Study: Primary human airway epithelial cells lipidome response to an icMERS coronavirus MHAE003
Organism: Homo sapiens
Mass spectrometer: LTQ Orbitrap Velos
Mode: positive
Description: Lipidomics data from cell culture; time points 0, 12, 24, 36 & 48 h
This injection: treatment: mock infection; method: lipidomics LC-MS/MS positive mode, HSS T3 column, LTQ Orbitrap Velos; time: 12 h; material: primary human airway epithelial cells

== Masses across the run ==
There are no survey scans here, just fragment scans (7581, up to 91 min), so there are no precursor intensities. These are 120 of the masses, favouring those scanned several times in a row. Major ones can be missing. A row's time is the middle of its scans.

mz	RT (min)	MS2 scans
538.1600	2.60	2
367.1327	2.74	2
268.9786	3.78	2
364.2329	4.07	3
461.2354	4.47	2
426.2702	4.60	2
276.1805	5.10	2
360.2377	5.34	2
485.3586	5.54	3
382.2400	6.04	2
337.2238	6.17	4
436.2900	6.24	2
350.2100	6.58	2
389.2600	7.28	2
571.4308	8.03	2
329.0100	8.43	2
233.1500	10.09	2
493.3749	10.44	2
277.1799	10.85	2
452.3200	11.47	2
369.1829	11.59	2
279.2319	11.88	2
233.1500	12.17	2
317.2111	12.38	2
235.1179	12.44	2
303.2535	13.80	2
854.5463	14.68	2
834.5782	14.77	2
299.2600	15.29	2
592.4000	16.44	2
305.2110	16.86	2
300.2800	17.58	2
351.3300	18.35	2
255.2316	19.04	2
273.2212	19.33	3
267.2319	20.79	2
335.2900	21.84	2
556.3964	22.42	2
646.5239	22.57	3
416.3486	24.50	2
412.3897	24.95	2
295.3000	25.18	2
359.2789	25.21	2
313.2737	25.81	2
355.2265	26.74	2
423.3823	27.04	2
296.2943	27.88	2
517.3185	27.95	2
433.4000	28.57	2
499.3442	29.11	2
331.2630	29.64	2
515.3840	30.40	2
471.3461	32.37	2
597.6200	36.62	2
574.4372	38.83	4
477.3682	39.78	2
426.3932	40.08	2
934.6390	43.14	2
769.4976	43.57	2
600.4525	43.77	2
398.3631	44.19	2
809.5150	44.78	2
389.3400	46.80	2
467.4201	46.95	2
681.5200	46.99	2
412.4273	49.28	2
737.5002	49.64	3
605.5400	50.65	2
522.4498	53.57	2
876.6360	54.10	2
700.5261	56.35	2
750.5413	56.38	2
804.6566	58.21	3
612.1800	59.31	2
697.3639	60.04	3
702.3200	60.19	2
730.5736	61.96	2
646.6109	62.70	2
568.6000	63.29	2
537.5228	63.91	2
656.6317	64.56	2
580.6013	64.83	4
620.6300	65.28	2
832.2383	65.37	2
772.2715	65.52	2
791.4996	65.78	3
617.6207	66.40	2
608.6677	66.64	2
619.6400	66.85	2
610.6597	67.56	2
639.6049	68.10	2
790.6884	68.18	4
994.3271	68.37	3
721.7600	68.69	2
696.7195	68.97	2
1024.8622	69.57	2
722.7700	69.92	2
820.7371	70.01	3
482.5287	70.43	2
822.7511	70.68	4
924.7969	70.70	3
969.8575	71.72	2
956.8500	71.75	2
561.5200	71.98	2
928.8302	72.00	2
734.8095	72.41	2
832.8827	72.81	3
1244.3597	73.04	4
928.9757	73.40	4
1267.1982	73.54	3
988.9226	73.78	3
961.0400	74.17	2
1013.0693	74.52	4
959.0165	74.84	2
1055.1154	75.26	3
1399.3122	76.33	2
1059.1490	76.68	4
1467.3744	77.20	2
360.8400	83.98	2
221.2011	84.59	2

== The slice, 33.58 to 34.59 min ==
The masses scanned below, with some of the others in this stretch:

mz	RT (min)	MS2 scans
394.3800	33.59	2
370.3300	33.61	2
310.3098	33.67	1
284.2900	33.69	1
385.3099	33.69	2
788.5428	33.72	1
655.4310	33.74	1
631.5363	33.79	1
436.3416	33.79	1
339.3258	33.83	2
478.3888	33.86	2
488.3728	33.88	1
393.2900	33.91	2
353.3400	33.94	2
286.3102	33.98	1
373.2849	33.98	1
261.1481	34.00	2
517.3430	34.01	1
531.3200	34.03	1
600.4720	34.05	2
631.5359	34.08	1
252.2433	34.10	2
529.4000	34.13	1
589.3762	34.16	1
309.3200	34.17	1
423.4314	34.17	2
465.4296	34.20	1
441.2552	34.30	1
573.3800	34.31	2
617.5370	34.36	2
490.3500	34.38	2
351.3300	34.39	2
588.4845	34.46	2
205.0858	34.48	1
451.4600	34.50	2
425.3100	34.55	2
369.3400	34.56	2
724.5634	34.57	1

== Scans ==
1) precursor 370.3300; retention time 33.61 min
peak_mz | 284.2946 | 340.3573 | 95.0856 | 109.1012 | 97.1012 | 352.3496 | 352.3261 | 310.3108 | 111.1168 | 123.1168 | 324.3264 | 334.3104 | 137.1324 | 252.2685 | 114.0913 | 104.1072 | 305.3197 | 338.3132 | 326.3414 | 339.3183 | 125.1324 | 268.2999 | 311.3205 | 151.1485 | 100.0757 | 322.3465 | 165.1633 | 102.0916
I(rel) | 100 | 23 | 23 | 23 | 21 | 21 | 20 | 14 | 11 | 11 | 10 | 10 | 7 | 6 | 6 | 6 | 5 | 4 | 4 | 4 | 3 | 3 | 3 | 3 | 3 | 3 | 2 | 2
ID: C22H44NO3+; most likely C22H43NO3 as [M+H]+. No structure assigned.

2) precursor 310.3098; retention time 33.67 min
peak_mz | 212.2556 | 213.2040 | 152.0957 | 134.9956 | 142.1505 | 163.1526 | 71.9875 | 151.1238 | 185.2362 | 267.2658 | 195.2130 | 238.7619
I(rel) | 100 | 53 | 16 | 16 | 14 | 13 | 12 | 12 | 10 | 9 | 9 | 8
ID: Best ion formula, uncertain: C20H40NO+. Some main peaks are unassigned, so the spectrum may be mixed.

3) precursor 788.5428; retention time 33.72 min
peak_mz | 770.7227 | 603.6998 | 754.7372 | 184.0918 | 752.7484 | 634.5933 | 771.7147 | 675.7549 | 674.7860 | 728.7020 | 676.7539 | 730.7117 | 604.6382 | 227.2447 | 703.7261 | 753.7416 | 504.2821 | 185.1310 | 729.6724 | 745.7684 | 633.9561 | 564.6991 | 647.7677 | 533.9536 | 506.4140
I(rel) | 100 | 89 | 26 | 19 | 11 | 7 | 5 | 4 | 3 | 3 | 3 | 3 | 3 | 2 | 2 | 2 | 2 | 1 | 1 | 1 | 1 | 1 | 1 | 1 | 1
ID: Best ion formula, uncertain: C42H79NO10P+. Some main peaks are unassigned, so the spectrum may be mixed.

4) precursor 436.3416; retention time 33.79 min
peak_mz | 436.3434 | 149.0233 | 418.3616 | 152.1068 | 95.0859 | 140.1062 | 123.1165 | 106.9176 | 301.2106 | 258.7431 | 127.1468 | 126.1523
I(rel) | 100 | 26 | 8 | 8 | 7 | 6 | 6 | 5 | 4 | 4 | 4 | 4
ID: Ion formula C26H46NO4+; adduct and structure open.

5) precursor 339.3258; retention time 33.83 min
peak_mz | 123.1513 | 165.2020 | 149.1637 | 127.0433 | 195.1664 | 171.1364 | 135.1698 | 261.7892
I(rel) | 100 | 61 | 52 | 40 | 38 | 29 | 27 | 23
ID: Best ion formula, uncertain: C22H43O2+. Some main peaks are unassigned, so the spectrum may be mixed.

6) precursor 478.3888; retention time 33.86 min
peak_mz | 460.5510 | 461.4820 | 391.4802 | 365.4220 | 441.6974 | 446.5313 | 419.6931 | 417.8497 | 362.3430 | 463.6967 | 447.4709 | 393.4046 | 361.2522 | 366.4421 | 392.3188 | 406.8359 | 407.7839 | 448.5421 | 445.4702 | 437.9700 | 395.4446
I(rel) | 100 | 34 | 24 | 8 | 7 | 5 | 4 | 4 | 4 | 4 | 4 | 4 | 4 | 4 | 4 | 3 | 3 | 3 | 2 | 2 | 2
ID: Best ion formula, uncertain: C29H52NO4+. A better scan would help confirm this. Some main peaks are unassigned, so the spectrum may be mixed.

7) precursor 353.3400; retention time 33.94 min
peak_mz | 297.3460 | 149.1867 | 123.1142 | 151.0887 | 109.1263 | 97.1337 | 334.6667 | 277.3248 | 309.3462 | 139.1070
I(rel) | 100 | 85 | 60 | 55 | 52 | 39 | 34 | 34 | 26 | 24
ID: Ion formula C23H45O2+; adduct and structure open. A better scan would help confirm this. Some main peaks are unassigned, so the spectrum may be mixed.

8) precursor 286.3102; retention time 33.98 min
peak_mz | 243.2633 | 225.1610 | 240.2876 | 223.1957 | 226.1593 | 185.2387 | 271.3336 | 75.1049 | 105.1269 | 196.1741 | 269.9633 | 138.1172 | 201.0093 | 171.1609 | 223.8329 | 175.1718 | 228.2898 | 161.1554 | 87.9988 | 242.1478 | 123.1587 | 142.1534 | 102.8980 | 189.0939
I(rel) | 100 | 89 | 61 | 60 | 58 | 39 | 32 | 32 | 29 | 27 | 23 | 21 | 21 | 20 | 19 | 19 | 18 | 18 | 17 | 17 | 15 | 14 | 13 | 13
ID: Best ion formula, uncertain: C18H40NO+. Some main peaks are unassigned, so the spectrum may be mixed.

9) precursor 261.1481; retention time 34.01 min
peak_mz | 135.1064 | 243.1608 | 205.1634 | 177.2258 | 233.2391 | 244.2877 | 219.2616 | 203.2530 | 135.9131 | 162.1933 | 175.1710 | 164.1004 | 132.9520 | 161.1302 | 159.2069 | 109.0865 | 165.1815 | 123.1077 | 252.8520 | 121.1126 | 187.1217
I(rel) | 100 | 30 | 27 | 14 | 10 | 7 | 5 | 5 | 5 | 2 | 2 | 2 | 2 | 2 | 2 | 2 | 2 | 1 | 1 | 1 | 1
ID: Ion formula C16H21O3+; adduct and structure open. A better scan would help confirm this. Some main peaks are unassigned, so the spectrum may be mixed.

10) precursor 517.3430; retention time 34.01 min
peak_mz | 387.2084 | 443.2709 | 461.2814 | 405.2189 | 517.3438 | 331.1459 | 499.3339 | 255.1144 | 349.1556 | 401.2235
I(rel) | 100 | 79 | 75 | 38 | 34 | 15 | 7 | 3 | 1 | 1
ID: Formula candidates: C31H50O4P+, score 0.45; C33H45N2O3+, score 0.21. Losses from the precursor: C4H8 to 461.2814.

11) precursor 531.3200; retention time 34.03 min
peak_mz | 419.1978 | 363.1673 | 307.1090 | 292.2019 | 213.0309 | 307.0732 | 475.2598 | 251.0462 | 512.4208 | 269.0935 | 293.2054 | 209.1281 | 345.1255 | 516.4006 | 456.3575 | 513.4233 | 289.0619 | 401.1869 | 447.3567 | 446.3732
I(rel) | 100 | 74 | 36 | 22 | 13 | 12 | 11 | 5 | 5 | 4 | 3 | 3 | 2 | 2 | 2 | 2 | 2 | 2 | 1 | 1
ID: Best ion formula, uncertain: C31H48O5P+.

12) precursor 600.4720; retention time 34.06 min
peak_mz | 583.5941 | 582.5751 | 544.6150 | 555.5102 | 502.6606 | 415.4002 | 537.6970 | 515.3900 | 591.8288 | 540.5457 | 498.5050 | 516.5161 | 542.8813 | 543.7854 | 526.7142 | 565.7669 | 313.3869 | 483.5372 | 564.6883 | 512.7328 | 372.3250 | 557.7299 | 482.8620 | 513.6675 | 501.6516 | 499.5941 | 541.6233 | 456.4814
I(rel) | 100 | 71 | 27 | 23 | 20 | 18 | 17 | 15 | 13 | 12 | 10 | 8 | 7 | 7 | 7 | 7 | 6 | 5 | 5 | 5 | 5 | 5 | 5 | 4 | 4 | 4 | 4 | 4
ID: Best ion formula, uncertain: C34H67NO5P+. A better scan would help confirm this. Some main peaks are unassigned, so the spectrum may be mixed.

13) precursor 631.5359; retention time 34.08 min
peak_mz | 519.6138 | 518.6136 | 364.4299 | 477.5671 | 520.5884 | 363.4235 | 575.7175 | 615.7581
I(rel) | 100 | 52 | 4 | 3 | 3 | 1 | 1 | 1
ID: Reads as inorganic or metal-containing ion. A better scan would help confirm this.

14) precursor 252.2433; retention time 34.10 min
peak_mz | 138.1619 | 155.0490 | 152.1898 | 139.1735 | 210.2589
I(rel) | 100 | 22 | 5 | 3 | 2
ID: Ion formula C15H30N3+; adduct and structure open. A better scan would help confirm this. Some main peaks are unassigned, so the spectrum may be mixed.

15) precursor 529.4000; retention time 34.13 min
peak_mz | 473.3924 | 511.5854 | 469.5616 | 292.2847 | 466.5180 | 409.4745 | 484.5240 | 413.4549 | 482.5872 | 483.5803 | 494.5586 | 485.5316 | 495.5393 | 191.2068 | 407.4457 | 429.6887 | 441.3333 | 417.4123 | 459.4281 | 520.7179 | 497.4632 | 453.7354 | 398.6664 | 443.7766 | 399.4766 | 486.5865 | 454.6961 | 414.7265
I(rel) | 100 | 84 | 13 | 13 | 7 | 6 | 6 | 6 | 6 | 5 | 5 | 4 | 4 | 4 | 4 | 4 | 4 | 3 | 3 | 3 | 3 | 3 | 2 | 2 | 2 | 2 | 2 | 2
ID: Best ion formula, uncertain: C32H53N2O4+. This ion alone may not settle the call. Some main peaks are unassigned, so the spectrum may be mixed.

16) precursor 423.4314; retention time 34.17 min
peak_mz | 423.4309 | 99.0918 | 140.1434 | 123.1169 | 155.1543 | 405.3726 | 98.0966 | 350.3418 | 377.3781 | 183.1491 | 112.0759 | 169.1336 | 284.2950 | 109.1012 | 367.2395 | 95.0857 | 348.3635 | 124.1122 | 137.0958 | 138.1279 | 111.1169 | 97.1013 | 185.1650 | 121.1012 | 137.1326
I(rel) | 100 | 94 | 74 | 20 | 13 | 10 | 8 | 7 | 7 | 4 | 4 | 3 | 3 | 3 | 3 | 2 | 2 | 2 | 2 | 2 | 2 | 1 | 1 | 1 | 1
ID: [M+H]+ of C27H54N2O; a weak lead is N-(2,2,6,6-tetramethylpiperidin-4-yl)octadecanamide, CCCCCCCCCCCCCCCCCC(=O)NC1CC(C)(C)NC(C)(C)C1 or something close to it.

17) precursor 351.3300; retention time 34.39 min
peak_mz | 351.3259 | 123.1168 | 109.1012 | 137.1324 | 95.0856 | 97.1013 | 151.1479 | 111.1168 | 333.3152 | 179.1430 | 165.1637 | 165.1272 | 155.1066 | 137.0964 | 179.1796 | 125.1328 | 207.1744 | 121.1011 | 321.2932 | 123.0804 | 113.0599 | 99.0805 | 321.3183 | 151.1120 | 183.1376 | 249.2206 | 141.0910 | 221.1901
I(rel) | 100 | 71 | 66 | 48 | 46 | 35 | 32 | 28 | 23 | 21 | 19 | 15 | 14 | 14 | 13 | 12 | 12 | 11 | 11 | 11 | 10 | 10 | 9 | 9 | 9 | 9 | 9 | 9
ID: By mass alone: 137.1324 C10H17+, 123.1168 C9H15+, 109.1012 C8H13+, 97.1013 C7H13+, 95.0856 C7H11+.

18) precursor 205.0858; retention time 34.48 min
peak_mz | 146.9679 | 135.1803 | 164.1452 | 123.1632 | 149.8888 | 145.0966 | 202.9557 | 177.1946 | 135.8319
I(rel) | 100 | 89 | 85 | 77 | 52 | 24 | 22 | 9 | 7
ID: Best ion formula, uncertain: C12H13O3+. A better scan would help confirm this. Some main peaks are unassigned, so the spectrum may be mixed.

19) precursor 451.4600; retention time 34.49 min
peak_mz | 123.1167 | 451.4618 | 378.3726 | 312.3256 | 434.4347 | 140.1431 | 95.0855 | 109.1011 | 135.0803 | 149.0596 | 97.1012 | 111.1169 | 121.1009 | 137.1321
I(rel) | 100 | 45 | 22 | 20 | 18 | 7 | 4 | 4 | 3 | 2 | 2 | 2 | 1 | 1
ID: C29H59N2O+; most likely C29H58N2O as [M+H]+. No structure assigned.
Structure candidates for C29H58N2O [M+H]+, most likely first: 0.19 CCCCCCCCCCCCCCCCCCCC(=O)NC1CC(C)(C)NC(C)(C)C1 (in silico); 0.81 not listed

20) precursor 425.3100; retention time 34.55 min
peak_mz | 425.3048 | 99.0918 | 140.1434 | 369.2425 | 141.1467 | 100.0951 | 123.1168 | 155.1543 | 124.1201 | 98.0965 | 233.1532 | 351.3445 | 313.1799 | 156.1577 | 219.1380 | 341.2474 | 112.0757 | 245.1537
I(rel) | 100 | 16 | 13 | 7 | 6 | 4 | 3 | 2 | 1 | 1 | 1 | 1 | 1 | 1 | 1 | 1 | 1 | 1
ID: By mass alone: 155.1543 C9H19N2+, 140.1434 C9H18N+, 123.1168 C9H15+, 99.0918 C5H11N2+, 98.0965 C6H12N+.

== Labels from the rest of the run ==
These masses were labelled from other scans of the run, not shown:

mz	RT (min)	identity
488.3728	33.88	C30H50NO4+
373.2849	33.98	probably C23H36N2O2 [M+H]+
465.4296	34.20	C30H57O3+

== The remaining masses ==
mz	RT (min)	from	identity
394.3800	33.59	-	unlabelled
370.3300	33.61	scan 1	probably C22H43NO3 [M+H]+
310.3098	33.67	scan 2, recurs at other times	tentatively C20H40NO+ (the spectrum may be mixed) (perhaps background, or a peak's tail)
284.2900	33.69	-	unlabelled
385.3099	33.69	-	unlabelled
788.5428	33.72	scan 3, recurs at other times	tentatively C42H79NO10P+ (the spectrum may be mixed) (perhaps background, or a peak's tail)
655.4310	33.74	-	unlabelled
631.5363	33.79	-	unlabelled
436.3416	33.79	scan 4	C26H46NO4+
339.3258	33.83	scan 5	tentatively C22H43O2+ (the spectrum may be mixed)
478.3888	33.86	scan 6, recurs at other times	tentatively C29H52NO4+ (the spectrum may be mixed) (perhaps background, or a peak's tail)
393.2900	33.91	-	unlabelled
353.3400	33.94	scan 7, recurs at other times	probably C23H45O2+ (the spectrum may be mixed) (perhaps background, or a peak's tail)
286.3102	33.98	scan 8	tentatively C18H40NO+ (the spectrum may be mixed)
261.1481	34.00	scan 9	probably C16H21O3+ (the spectrum may be mixed)
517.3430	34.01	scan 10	unlabelled
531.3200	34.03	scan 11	tentatively C31H48O5P+
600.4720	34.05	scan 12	tentatively C34H67NO5P+ (the spectrum may be mixed)
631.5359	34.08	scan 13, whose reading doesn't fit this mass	unlabelled
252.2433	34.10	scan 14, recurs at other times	probably C15H30N3+ (the spectrum may be mixed) (perhaps background, or a peak's tail)
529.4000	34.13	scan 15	tentatively C32H53N2O4+ (the spectrum may be mixed)
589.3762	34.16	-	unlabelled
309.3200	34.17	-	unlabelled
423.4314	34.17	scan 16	tentatively N-(2,2,6,6-tetramethylpiperidin-4-yl)octadecanamide or an isomer, C27H54N2O [M+H]+, usually a lab contaminant
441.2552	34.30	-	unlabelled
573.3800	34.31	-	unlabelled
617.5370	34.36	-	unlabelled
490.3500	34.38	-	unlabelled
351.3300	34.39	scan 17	unlabelled
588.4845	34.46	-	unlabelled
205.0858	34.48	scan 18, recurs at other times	tentatively C12H13O3+ (the spectrum may be mixed) (perhaps background, or a peak's tail)
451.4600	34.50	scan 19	probably C29H58N2O [M+H]+
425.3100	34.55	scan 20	unlabelled
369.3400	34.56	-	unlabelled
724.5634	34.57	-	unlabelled